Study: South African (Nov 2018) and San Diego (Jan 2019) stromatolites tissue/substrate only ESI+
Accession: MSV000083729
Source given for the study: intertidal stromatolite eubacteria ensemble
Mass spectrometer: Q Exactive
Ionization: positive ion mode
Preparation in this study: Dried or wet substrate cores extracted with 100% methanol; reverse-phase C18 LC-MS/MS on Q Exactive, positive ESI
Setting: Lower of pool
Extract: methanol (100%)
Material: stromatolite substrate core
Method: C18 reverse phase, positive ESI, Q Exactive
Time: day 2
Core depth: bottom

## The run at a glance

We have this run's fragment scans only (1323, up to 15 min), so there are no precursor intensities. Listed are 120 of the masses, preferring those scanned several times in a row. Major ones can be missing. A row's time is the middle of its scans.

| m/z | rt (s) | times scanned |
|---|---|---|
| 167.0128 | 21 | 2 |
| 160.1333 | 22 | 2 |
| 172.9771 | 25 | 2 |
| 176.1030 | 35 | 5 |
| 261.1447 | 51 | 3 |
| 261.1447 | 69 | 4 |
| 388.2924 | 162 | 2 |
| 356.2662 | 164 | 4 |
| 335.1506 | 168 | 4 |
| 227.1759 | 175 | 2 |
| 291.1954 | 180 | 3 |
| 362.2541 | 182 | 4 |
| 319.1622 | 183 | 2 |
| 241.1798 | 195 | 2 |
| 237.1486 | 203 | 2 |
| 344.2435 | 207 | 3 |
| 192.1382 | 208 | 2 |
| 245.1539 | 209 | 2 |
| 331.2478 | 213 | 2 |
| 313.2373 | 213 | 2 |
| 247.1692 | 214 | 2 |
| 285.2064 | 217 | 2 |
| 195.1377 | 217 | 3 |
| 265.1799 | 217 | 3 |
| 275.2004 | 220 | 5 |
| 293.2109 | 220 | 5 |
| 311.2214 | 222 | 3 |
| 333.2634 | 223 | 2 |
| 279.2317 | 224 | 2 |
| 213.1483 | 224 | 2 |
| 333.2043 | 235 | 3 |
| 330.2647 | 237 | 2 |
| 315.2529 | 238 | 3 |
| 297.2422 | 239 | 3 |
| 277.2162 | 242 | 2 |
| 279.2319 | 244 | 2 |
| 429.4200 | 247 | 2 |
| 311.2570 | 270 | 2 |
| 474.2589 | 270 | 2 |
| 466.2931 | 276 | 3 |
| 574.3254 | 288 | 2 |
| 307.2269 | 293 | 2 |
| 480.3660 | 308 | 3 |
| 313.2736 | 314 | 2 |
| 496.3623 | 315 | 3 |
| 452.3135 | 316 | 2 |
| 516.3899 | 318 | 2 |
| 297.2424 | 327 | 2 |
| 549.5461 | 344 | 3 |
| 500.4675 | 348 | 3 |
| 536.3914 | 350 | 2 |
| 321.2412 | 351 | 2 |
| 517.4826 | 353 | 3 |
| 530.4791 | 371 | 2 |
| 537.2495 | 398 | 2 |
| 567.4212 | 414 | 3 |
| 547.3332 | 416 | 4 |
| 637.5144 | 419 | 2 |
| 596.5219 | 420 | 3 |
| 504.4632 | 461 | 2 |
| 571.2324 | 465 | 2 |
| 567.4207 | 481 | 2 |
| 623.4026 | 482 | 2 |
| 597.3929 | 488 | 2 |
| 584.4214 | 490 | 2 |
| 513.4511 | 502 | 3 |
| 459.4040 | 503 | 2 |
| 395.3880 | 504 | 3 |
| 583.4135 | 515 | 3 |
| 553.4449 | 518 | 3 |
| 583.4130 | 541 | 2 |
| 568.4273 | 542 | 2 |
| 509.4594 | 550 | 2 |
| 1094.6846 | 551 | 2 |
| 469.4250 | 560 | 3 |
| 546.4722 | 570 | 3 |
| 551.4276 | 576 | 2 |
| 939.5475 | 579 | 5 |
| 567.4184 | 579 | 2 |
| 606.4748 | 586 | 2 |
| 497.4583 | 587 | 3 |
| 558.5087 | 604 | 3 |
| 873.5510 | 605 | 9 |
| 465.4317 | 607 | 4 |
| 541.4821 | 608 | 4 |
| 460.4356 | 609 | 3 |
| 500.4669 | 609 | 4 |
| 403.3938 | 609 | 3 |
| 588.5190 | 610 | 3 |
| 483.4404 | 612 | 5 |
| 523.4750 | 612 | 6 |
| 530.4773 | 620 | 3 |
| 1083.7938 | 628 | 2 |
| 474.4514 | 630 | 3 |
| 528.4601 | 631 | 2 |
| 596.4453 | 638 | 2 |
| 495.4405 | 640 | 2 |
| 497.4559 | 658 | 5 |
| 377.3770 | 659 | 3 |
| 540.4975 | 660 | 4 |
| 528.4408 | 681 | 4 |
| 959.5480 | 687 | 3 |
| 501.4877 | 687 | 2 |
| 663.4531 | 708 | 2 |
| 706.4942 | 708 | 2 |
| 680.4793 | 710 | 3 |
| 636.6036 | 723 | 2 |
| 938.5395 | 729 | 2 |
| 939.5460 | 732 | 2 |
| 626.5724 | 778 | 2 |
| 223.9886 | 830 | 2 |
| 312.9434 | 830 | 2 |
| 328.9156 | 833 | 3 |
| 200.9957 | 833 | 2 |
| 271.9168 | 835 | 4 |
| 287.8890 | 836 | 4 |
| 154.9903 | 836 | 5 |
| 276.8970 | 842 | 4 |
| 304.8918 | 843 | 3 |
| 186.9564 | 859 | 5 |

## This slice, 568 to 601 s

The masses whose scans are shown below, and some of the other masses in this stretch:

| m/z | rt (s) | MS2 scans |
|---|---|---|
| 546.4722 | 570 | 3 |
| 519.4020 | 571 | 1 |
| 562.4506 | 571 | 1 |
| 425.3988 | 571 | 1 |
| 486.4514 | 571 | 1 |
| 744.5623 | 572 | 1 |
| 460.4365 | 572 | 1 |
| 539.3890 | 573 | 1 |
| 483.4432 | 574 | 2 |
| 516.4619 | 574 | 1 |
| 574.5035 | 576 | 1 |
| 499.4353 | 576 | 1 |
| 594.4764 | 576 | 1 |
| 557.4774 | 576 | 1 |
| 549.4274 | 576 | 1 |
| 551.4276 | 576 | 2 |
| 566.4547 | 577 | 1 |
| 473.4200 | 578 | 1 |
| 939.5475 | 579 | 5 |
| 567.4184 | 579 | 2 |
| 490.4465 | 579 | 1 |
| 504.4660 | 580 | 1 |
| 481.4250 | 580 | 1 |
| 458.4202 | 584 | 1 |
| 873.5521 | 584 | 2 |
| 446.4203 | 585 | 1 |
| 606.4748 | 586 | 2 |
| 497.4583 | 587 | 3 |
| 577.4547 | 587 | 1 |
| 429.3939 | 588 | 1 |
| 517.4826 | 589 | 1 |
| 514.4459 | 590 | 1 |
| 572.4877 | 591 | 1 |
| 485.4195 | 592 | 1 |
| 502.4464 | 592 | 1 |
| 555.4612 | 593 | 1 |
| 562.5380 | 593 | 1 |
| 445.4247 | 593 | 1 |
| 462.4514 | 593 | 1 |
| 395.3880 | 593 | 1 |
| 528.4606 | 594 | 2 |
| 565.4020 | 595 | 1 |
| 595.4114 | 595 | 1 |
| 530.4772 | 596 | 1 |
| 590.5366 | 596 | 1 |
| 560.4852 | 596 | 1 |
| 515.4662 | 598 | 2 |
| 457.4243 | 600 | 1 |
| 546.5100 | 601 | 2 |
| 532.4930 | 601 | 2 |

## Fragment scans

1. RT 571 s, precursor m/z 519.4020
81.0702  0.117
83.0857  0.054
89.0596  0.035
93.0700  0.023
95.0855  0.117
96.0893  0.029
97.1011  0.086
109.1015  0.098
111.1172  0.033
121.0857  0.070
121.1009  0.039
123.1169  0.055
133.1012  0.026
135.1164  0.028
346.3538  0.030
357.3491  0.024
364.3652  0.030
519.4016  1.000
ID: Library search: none. No formula scored well. Precursor loses C6H10O5 to 357.3491. Small ions: 135.1164 C10H15+, 133.1012 C10H13+, 123.1169 C9H15+, 111.1172 C8H15+, 109.1015 C8H13+, 97.1011 C7H13+, 95.0855 C7H11+, 93.0700 C7H9+, 89.0596 C4H9O2+, 83.0857 C6H11+, 81.0702 C6H9+. Often a marker: 89.0596 (polyethylene glycol unit); isomers are possible.

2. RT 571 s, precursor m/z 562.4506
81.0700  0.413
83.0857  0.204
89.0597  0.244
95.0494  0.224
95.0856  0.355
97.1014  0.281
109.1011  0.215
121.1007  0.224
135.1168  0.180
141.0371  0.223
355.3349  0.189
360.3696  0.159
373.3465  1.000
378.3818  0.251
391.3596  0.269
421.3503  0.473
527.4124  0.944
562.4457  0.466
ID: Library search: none. No formula scored well. Precursor loses H2O + NH3 to 527.4124. Small ions: 135.1168 C10H15+, 109.1011 C8H13+, 97.1014 C7H13+, 95.0856 C7H11+, 95.0494 C6H7O+, 89.0597 C4H9O2+, 83.0857 C6H11+, 81.0700 C6H9+. Often a marker: 89.0597 (polyethylene glycol unit); isomers are possible.

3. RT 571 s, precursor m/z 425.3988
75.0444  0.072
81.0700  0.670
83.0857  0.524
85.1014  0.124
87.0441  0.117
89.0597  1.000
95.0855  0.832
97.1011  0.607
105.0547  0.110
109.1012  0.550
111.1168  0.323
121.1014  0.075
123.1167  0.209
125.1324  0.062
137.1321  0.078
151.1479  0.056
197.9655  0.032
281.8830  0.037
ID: Composition C27H53O3+; not identified further.
Fragment ions:
151.1479 C11H19+
137.1321 C10H17+
125.1324 C9H17+
123.1167 C9H15+
111.1168 C8H15+
109.1012 C8H13+
105.0547 C4H9O3+
97.1011 C7H13+
95.0855 C7H11+
87.0441 C4H7O2+
85.1014 C6H13+
83.0857 C6H11+
81.0700 C6H9+
75.0444 C3H7O2+

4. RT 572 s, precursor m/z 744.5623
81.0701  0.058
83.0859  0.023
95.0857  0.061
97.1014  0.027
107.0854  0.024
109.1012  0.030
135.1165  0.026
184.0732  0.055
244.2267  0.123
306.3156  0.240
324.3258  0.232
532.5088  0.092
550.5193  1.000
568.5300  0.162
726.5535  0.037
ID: Likely formula C41H77NO10 ([M+H]+, ion C41H78NO10+). Class: Sphingolipids.
Chance of each structure for C41H77NO10 [M+H]+:
CCCCCCCCCCCCC(O)C(=O)NC(COC1OC(C(=O)O)C(O)C(O)C1O)C(O)CCCCCCCCCC1CC1CCCCCC: 0.50
none of these: 0.50
Fragment ions:
568.5300 C35H70NO4+
550.5193 C35H68NO3+
532.5088 C35H66NO2+
324.3258 C21H42NO+
306.3156 C21H40N+
244.2267 C14H30NO2+
95.0857 C7H11+
81.0701 C6H9+

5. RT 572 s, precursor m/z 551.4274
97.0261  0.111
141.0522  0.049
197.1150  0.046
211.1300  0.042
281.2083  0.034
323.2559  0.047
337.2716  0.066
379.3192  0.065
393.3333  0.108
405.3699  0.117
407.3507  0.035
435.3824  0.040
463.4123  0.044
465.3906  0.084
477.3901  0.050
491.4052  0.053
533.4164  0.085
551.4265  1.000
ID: Ion formula probably C31H60NaO6+.
Fragment ions:
551.4265 precursor
533.4164 C31H58NaO5+ loss of H2O
491.4052 C29H56NaO4+ loss of C2H4O2
477.3901 C28H54NaO4+ loss of C3H6O2
465.3906 C27H54NaO4+ loss of C4H6O2
463.4123 C28H56NaO3+ loss of C3H4O3
405.3699 C25H50NaO2+
393.3333 C23H46NaO3+
337.2716 C19H38NaO3+
323.2559 C18H36NaO3+
281.2083 C15H30NaO3+
211.1300 C10H20NaO3+
197.1150 C9H18NaO3+
141.0522 C5H10NaO3+
97.0261 C3H6NaO2+

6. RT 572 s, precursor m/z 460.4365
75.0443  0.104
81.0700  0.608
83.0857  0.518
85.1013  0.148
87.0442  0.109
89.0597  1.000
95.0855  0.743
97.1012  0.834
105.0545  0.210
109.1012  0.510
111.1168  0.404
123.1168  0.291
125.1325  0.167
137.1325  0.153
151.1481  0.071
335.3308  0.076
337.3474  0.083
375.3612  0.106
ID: Likely formula C27H54O4 ([M+NH4]+, ion C27H58NO4+).
Fragment ions:
375.3612 C26H47O+
151.1481 C11H19+
137.1325 C10H17+
125.1325 C9H17+
123.1168 C9H15+
111.1168 C8H15+
109.1012 C8H13+
105.0545 C4H9O3+
97.1012 C7H13+
95.0855 C7H11+
87.0442 C4H7O2+
85.1013 C6H13+
83.0857 C6H11+
81.0700 C6H9+
75.0443 C3H7O2+

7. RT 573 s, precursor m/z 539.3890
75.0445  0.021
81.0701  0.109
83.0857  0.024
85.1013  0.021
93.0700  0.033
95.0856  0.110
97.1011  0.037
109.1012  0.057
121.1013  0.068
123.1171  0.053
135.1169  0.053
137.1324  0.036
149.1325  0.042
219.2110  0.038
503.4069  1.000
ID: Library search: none. No formula scored well. Small ions: 135.1169 C10H15+, 123.1171 C9H15+, 109.1012 C8H13+, 95.0856 C7H11+, 81.0701 C6H9+.

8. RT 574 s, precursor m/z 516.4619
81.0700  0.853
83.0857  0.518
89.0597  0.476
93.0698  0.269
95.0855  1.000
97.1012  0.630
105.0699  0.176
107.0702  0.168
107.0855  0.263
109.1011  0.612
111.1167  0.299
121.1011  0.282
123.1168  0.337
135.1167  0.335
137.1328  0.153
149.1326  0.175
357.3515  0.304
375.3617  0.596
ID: Likely formula C30H58O5 ([M+NH4]+, ion C30H62NO5+).
Fragment ions:
149.1326 C11H17+
137.1328 C10H17+
135.1167 C10H15+
123.1168 C9H15+
111.1167 C8H15+
109.1011 C8H13+
107.0855 C8H11+
107.0702 C4H11O3+
105.0699 C8H9+
97.1012 C7H13+
95.0855 C7H11+
93.0698 C7H9+
83.0857 C6H11+
81.0700 C6H9+

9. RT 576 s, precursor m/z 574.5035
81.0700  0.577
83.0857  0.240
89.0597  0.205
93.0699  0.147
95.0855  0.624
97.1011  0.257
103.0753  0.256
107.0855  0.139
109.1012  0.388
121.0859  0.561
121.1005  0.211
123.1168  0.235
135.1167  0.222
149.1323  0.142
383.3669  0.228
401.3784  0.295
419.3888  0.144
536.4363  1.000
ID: Ion formula probably C33H68NO6+. Another ion of the same compound would help confirm this.
Fragment ions:
149.1323 C11H17+
135.1167 C10H15+
123.1168 C9H15+
109.1012 C8H13+
107.0855 C8H11+
103.0753 C5H11O2+
97.1011 C7H13+
95.0855 C7H11+
93.0699 C7H9+
83.0857 C6H11+
81.0700 C6H9+

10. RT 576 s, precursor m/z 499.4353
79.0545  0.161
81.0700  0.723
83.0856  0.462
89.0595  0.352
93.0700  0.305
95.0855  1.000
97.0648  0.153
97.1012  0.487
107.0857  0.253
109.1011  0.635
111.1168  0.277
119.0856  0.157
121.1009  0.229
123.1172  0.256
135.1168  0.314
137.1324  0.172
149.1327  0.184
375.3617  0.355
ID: Elutes with scan 8, and the two masses fit one molecule, C30H58O5, as [M+NH4]+ there and [M+H]+ here. So this ion is probably C30H59O5+.
Fragment ions:
149.1327 C11H17+
137.1324 C10H17+
135.1168 C10H15+
123.1172 C9H15+
119.0856 C9H11+
111.1168 C8H15+
109.1011 C8H13+
107.0857 C8H11+
97.1012 C7H13+
97.0648 C6H9O+
95.0855 C7H11+
93.0700 C7H9+
83.0856 C6H11+
81.0700 C6H9+
79.0545 C6H7+

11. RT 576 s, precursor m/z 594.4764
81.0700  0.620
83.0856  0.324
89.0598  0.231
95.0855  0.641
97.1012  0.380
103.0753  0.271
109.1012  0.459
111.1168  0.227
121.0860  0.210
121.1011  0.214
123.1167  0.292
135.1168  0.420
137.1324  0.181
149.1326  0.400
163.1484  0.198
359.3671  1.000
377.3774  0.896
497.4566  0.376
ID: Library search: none. No formula scored well. Small ions: 163.1484 C12H19+, 149.1326 C11H17+, 137.1324 C10H17+, 135.1168 C10H15+, 123.1167 C9H15+, 111.1168 C8H15+, 109.1012 C8H13+, 103.0753 C5H11O2+, 97.1012 C7H13+, 95.0855 C7H11+, 89.0598 C4H9O2+, 83.0856 C6H11+, 81.0700 C6H9+. Often a marker: 89.0598 (polyethylene glycol unit); isomers are possible.

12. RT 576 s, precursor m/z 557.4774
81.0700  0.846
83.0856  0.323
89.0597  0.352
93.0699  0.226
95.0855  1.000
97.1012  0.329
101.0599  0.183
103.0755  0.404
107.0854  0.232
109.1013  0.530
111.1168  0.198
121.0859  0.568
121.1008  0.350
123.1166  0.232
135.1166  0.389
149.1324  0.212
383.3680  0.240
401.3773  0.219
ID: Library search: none. Ranked ion formulas (unconfirmed): C33H65O6+, score 0.87. The first would be C33H64O6 as [M+H]+. If C33H65O6+: peaks explained: 149.1324 C11H17+, 135.1166 C10H15+, 123.1166 C9H15+, 111.1168 C8H15+, 109.1013 C8H13+, 107.0854 C8H11+, 103.0755 C5H11O2+, 101.0599 C5H9O2+, 97.1012 C7H13+, 95.0855 C7H11+, 93.0699 C7H9+, 83.0856 C6H11+, 81.0700 C6H9+.

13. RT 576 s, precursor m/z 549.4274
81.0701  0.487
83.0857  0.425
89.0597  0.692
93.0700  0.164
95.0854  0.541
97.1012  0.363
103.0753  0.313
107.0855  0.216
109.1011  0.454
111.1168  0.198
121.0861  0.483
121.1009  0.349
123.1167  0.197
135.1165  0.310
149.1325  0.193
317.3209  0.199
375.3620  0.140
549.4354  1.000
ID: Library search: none. Ranked ion formulas (unconfirmed): C32H57N2O5+, score 0.35; C35H58NaO3+, score 0.16. Small ions: 149.1325 C11H17+, 135.1165 C10H15+, 123.1167 C9H15+, 111.1168 C8H15+, 109.1011 C8H13+, 107.0855 C8H11+, 103.0753 C5H11O2+, 97.1012 C7H13+, 95.0854 C7H11+, 93.0700 C7H9+, 89.0597 C4H9O2+, 83.0857 C6H11+, 81.0701 C6H9+. Often a marker: 89.0597 (polyethylene glycol unit); isomers are possible.

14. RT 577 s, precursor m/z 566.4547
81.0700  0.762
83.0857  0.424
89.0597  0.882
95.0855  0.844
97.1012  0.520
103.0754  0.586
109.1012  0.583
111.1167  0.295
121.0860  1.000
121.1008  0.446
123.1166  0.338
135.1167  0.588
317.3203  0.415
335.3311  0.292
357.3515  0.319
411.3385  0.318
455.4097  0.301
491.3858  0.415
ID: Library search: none. Ranked ion formulas (unconfirmed): C30H65NO6P+, score 0.29; C37H60NO3+, score 0.14. Small ions: 135.1167 C10H15+, 123.1166 C9H15+, 111.1167 C8H15+, 109.1012 C8H13+, 103.0754 C5H11O2+, 97.1012 C7H13+, 95.0855 C7H11+, 89.0597 C4H9O2+, 83.0857 C6H11+, 81.0700 C6H9+. Often a marker: 89.0597 (polyethylene glycol unit); isomers are possible.

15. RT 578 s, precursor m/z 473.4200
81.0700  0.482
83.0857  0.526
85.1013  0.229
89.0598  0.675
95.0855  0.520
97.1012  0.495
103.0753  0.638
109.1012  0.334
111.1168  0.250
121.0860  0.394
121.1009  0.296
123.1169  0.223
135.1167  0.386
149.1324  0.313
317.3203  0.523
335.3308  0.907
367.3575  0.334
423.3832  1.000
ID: Composition C28H57O5+; not identified further. Another ion of the same compound would help confirm this.
Fragment ions:
423.3832 C27H51O3+
367.3575 C24H47O2+
149.1324 C11H17+
135.1167 C10H15+
123.1169 C9H15+
111.1168 C8H15+
109.1012 C8H13+
103.0753 C5H11O2+
97.1012 C7H13+
95.0855 C7H11+
85.1013 C6H13+
83.0857 C6H11+
81.0700 C6H9+

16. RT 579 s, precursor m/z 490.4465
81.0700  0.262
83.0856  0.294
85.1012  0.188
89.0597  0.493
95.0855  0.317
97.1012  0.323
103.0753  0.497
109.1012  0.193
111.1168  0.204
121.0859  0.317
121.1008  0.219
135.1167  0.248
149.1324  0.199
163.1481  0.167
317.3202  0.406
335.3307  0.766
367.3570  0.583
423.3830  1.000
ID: Likely formula C28H56O5 ([M+NH4]+, ion C28H60NO5+).
Fragment ions:
423.3830 C27H51O3+
163.1481 C12H19+
149.1324 C11H17+
135.1167 C10H15+
111.1168 C8H15+
109.1012 C8H13+
103.0753 C5H11O2+
97.1012 C7H13+
95.0855 C7H11+
85.1012 C6H13+
83.0856 C6H11+
81.0700 C6H9+

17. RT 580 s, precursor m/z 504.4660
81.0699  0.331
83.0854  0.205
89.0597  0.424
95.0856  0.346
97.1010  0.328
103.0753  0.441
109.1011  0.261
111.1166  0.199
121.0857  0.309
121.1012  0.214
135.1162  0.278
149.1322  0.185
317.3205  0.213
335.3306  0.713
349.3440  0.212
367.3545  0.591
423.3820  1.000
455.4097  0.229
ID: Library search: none. No formula scored well. Small ions: 149.1322 C11H17+, 111.1166 C8H15+, 109.1011 C8H13+, 103.0753 C5H11O2+, 97.1010 C7H13+, 95.0856 C7H11+, 89.0597 C4H9O2+, 83.0854 C6H11+, 81.0699 C6H9+. Often a marker: 89.0597 (polyethylene glycol unit); isomers are possible.

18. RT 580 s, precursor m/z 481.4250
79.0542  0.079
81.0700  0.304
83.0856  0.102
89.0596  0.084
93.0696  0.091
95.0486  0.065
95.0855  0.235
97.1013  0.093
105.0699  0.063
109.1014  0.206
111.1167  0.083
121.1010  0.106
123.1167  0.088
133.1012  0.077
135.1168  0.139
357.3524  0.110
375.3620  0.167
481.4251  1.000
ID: Ion formula probably C30H57O4+. The call may need more than this one scan.
Fragment ions:
481.4251 precursor
375.3620 C26H47O+
135.1168 C10H15+
133.1012 C10H13+
123.1167 C9H15+
111.1167 C8H15+
109.1014 C8H13+
105.0699 C8H9+
97.1013 C7H13+
95.0855 C7H11+
95.0486 C6H7O+
93.0696 C7H9+
83.0856 C6H11+
81.0700 C6H9+
79.0542 C6H7+

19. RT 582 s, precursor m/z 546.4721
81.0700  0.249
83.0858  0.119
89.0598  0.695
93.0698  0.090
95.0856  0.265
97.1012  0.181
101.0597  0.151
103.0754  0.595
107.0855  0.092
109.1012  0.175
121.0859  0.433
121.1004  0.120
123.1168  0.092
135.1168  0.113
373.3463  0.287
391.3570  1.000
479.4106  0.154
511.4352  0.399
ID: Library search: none. Ranked ion formulas (unconfirmed): C31H64NO6+, score 0.30. Precursor loses H2O + NH3 to 511.4352. Small ions: 135.1168 C10H15+, 123.1168 C9H15+, 109.1012 C8H13+, 107.0855 C8H11+, 103.0754 C5H11O2+, 101.0597 C5H9O2+, 97.1012 C7H13+, 95.0856 C7H11+, 93.0698 C7H9+, 89.0598 C4H9O2+, 83.0858 C6H11+, 81.0700 C6H9+. Often a marker: 89.0598 (polyethylene glycol unit); isomers are possible.

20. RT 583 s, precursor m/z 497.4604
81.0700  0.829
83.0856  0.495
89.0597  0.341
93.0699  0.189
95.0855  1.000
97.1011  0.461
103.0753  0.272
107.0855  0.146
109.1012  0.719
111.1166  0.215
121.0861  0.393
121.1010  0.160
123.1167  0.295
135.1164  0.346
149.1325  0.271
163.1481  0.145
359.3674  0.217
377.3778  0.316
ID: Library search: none. No formula scored well. Small ions: 163.1481 C12H19+, 149.1325 C11H17+, 135.1164 C10H15+, 123.1167 C9H15+, 111.1166 C8H15+, 109.1012 C8H13+, 107.0855 C8H11+, 103.0753 C5H11O2+, 97.1011 C7H13+, 95.0855 C7H11+, 93.0699 C7H9+, 89.0597 C4H9O2+, 83.0856 C6H11+, 81.0700 C6H9+. Often a marker: 89.0597 (polyethylene glycol unit); isomers are possible.

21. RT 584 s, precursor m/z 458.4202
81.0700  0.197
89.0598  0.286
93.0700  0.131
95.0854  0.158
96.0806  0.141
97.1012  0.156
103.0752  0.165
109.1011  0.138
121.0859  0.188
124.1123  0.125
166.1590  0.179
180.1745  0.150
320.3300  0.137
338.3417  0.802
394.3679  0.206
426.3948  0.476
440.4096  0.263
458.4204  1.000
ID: Likely formula C27H55NO4 ([M+H]+, ion C27H56NO4+).
Fragment ions:
458.4204 precursor
440.4096 C27H54NO3+ loss of H2O
426.3948 C26H52NO3+ loss of CH4O
394.3679 C25H48NO2+
338.3417 C22H44NO+
180.1745 C12H22N+
166.1590 C11H20N+
124.1123 C8H14N+
109.1011 C8H13+
103.0752 C5H11O2+
97.1012 C7H13+
96.0806 C6H10N+
95.0854 C7H11+
93.0700 C7H9+
81.0700 C6H9+

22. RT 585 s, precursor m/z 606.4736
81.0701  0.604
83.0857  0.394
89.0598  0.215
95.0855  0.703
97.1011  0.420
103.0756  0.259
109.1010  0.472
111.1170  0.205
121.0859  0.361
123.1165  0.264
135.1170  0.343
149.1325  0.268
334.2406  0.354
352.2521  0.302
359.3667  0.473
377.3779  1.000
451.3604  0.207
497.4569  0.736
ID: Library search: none. Ranked ion formulas (unconfirmed): C36H64NO6+, score 0.75. If C36H64NO6+: assigned ions: 497.4569 C31H61O4+, 377.3779 C26H49O+, 359.3667 C26H47+, 149.1325 C11H17+, 135.1170 C10H15+, 123.1165 C9H15+, 111.1170 C8H15+, 109.1010 C8H13+, 103.0756 C5H11O2+, 97.1011 C7H13+, 95.0855 C7H11+, 83.0857 C6H11+, 81.0701 C6H9+.

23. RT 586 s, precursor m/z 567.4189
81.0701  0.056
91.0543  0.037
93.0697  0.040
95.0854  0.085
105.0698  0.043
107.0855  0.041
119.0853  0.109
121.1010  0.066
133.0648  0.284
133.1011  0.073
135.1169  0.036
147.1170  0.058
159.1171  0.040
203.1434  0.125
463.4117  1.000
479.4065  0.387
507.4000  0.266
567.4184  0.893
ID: Ion formula probably C40H55O2+. This scan alone may not settle the call.

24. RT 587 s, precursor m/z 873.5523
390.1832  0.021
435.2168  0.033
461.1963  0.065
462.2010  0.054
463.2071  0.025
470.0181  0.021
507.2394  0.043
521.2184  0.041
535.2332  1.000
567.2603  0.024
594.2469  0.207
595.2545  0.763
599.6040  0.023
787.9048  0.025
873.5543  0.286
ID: Likely formula C54H72N4O6 ([M+H]+, ion C54H73N4O6+).
Fragment ions:
873.5543 precursor
595.2545 C34H35N4O6+
594.2469 C34H34N4O6+•
535.2332 C32H31N4O4+
521.2184 C31H29N4O4+
507.2394 C31H31N4O3+
462.2010 C26H28N3O5+

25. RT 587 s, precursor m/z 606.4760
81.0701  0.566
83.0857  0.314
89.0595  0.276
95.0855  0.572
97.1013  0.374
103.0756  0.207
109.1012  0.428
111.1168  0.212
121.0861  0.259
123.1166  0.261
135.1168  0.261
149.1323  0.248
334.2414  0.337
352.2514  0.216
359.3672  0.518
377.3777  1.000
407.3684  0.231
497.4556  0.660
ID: Ion formula probably C33H68NO6S+. This scan alone may not settle the call.
Fragment ions:
497.4556 C31H61O4+
377.3777 C26H49O+
352.2514 C17H38NO4S+
334.2414 C17H36NO3S+
149.1323 C11H17+
135.1168 C10H15+
123.1166 C9H15+
111.1168 C8H15+
109.1012 C8H13+
103.0756 C5H11O2+
97.1013 C7H13+
95.0855 C7H11+
83.0857 C6H11+
81.0701 C6H9+

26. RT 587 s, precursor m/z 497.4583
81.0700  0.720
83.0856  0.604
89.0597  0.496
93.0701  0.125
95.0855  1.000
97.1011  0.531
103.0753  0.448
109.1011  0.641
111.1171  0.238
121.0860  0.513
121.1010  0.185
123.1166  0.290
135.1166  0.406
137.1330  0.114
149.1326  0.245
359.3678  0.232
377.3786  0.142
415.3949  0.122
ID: Ion formula probably C31H61O4+.
Fragment ions:
415.3949 C29H51O+
377.3786 C26H49O+
149.1326 C11H17+
137.1330 C10H17+
135.1166 C10H15+
123.1166 C9H15+
111.1171 C8H15+
109.1011 C8H13+
103.0753 C5H11O2+
97.1011 C7H13+
95.0855 C7H11+
93.0701 C7H9+
83.0856 C6H11+
81.0700 C6H9+

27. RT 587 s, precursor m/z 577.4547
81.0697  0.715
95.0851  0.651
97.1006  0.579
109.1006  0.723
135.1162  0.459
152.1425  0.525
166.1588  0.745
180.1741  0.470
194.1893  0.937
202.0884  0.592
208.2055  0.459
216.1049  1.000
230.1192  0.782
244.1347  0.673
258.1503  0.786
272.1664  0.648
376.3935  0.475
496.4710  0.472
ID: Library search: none. No formula scored well. Small ions: 166.1588 C11H20N+, 135.1162 C10H15+, 109.1006 C8H13+, 97.1006 C7H13+, 95.0851 C7H11+, 81.0697 C6H9+.

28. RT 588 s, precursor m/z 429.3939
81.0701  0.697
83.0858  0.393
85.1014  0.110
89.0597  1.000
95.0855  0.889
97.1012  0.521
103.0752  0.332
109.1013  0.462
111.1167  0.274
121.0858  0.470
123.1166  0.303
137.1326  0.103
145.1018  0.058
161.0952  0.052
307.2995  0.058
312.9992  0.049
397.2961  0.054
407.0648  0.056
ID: Likely formula C26H52O4 ([M+H]+, ion C26H53O4+).
Chance of each structure for C26H52O4 [M+H]+:
3-[(Z,2R)-2-methoxydocos-4-enoxy]propane-1,2-diol, CCCCCCCCCCCCCCCCCC=CCC(COCC(O)CO)OC: 0.10
CC(=CCCOCC(CO)(CO)CO)CCCC(C)CCCC(C)CCCC(C)C: 0.10
CCCCCCCCCCCCCCCCCCC=CCC(O)COCC(O)CO (in silico): 0.04
none of these: 0.76
Fragment ions:
145.1018 C11H13+
137.1326 C10H17+
123.1166 C9H15+
111.1167 C8H15+
109.1013 C8H13+
103.0752 C5H11O2+
97.1012 C7H13+
95.0855 C7H11+
85.1014 C6H13+
83.0858 C6H11+
81.0701 C6H9+

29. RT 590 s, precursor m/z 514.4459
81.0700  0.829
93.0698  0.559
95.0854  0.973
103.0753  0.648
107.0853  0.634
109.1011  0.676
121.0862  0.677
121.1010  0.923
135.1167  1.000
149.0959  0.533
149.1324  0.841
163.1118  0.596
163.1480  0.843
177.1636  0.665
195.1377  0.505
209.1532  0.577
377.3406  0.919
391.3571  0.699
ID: Level 4: C30H60NO5+.
Fragment ions:
209.1532 C13H21O2+
195.1377 C12H19O2+
177.1636 C13H21+
163.1480 C12H19+
163.1118 C11H15O+
149.1324 C11H17+
149.0959 C10H13O+
135.1167 C10H15+
109.1011 C8H13+
107.0853 C8H11+
103.0753 C5H11O2+
95.0854 C7H11+
93.0698 C7H9+
81.0700 C6H9+

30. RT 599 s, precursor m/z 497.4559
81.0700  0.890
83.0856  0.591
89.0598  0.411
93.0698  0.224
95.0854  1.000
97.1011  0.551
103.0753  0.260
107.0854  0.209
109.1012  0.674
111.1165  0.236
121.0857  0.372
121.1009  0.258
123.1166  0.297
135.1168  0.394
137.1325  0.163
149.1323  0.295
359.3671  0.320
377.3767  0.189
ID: Ion formula probably C31H61O4+.
Fragment ions:
377.3767 C26H49O+
149.1323 C11H17+
137.1325 C10H17+
135.1168 C10H15+
123.1166 C9H15+
111.1165 C8H15+
109.1012 C8H13+
107.0854 C8H11+
103.0753 C5H11O2+
97.1011 C7H13+
95.0854 C7H11+
93.0698 C7H9+
83.0856 C6H11+
81.0700 C6H9+

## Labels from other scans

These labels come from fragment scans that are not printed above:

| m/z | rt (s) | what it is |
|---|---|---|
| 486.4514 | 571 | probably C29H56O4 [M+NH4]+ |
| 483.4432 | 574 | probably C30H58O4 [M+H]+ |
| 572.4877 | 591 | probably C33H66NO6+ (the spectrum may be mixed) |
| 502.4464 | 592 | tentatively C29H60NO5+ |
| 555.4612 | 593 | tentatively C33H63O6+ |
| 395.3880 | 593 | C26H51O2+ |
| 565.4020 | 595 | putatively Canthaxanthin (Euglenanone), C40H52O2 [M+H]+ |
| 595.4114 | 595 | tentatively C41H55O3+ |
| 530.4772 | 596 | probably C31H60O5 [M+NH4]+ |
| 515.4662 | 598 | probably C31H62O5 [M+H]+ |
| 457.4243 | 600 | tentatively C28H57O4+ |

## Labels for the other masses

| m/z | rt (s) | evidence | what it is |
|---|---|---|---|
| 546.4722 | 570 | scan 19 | unknown |
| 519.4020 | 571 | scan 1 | unknown |
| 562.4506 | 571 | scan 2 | unknown |
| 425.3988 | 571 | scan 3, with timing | probably [M+H-H2O]+ of the molecule that gives 460.4365 (C27H54O4) |
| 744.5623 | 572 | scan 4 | probably C41H77NO10 [M+H]+ |
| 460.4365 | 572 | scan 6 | probably C27H54O4 [M+NH4]+ |
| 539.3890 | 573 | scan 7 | unknown |
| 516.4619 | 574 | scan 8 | probably C30H58O5 [M+NH4]+ |
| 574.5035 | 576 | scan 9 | tentatively C33H68NO6+ |
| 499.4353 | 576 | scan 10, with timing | probably [M+H]+ of the molecule that gives 516.4619 (C30H58O5) |
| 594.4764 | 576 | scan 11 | unknown |
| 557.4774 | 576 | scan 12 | unknown |
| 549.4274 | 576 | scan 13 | unknown |
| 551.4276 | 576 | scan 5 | tentatively C31H60NaO6+ |
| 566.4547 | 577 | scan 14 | unknown |
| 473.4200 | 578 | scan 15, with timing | probably [M+H]+ of the molecule that gives 490.4465 (C28H56O5) |
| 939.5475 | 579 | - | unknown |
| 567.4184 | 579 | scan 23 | tentatively C40H55O2+ |
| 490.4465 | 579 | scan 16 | probably C28H56O5 [M+NH4]+ |
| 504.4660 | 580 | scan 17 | unknown |
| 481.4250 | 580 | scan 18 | tentatively C30H57O4+ |
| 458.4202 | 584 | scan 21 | probably C27H55NO4 [M+H]+ |
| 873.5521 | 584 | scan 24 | probably C54H72N4O6 [M+H]+ |
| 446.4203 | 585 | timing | probably [M+NH4]+ of the molecule that gives 429.3939 (C26H52O4) |
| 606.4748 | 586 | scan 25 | tentatively C33H68NO6S+ |
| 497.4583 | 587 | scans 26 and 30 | tentatively C31H61O4+ |
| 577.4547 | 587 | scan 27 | unknown |
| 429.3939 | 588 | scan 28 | probably C26H52O4 [M+H]+ |
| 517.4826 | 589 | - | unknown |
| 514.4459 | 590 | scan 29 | C30H60NO5+ |
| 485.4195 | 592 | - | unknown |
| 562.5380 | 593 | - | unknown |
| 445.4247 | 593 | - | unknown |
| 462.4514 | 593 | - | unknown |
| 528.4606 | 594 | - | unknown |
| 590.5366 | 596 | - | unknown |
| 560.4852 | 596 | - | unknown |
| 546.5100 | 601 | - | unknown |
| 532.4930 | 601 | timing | probably [M+NH4]+ of the molecule that gives 515.4662 (C31H62O5) |

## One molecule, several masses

- At 572 s, 2 masses probably come from one molecule, C27H54O4: 460.4365 [M+NH4]+ and 425.3988 [M+H-H2O]+.
- At 574 s, 2 masses probably come from one molecule, C30H58O5: 516.4619 [M+NH4]+ and 499.4353 [M+H]+.
- At 579 s, 2 masses probably come from one molecule, C28H56O5: 490.4465 [M+NH4]+ and 473.4200 [M+H]+.
- At 588 s, 2 masses probably come from one molecule, C26H52O4: 429.3939 [M+H]+ and 446.4203 [M+NH4]+.
- At 598 s, 2 masses probably come from one molecule, C31H62O5: 515.4662 [M+H]+ and 532.4930 [M+NH4]+.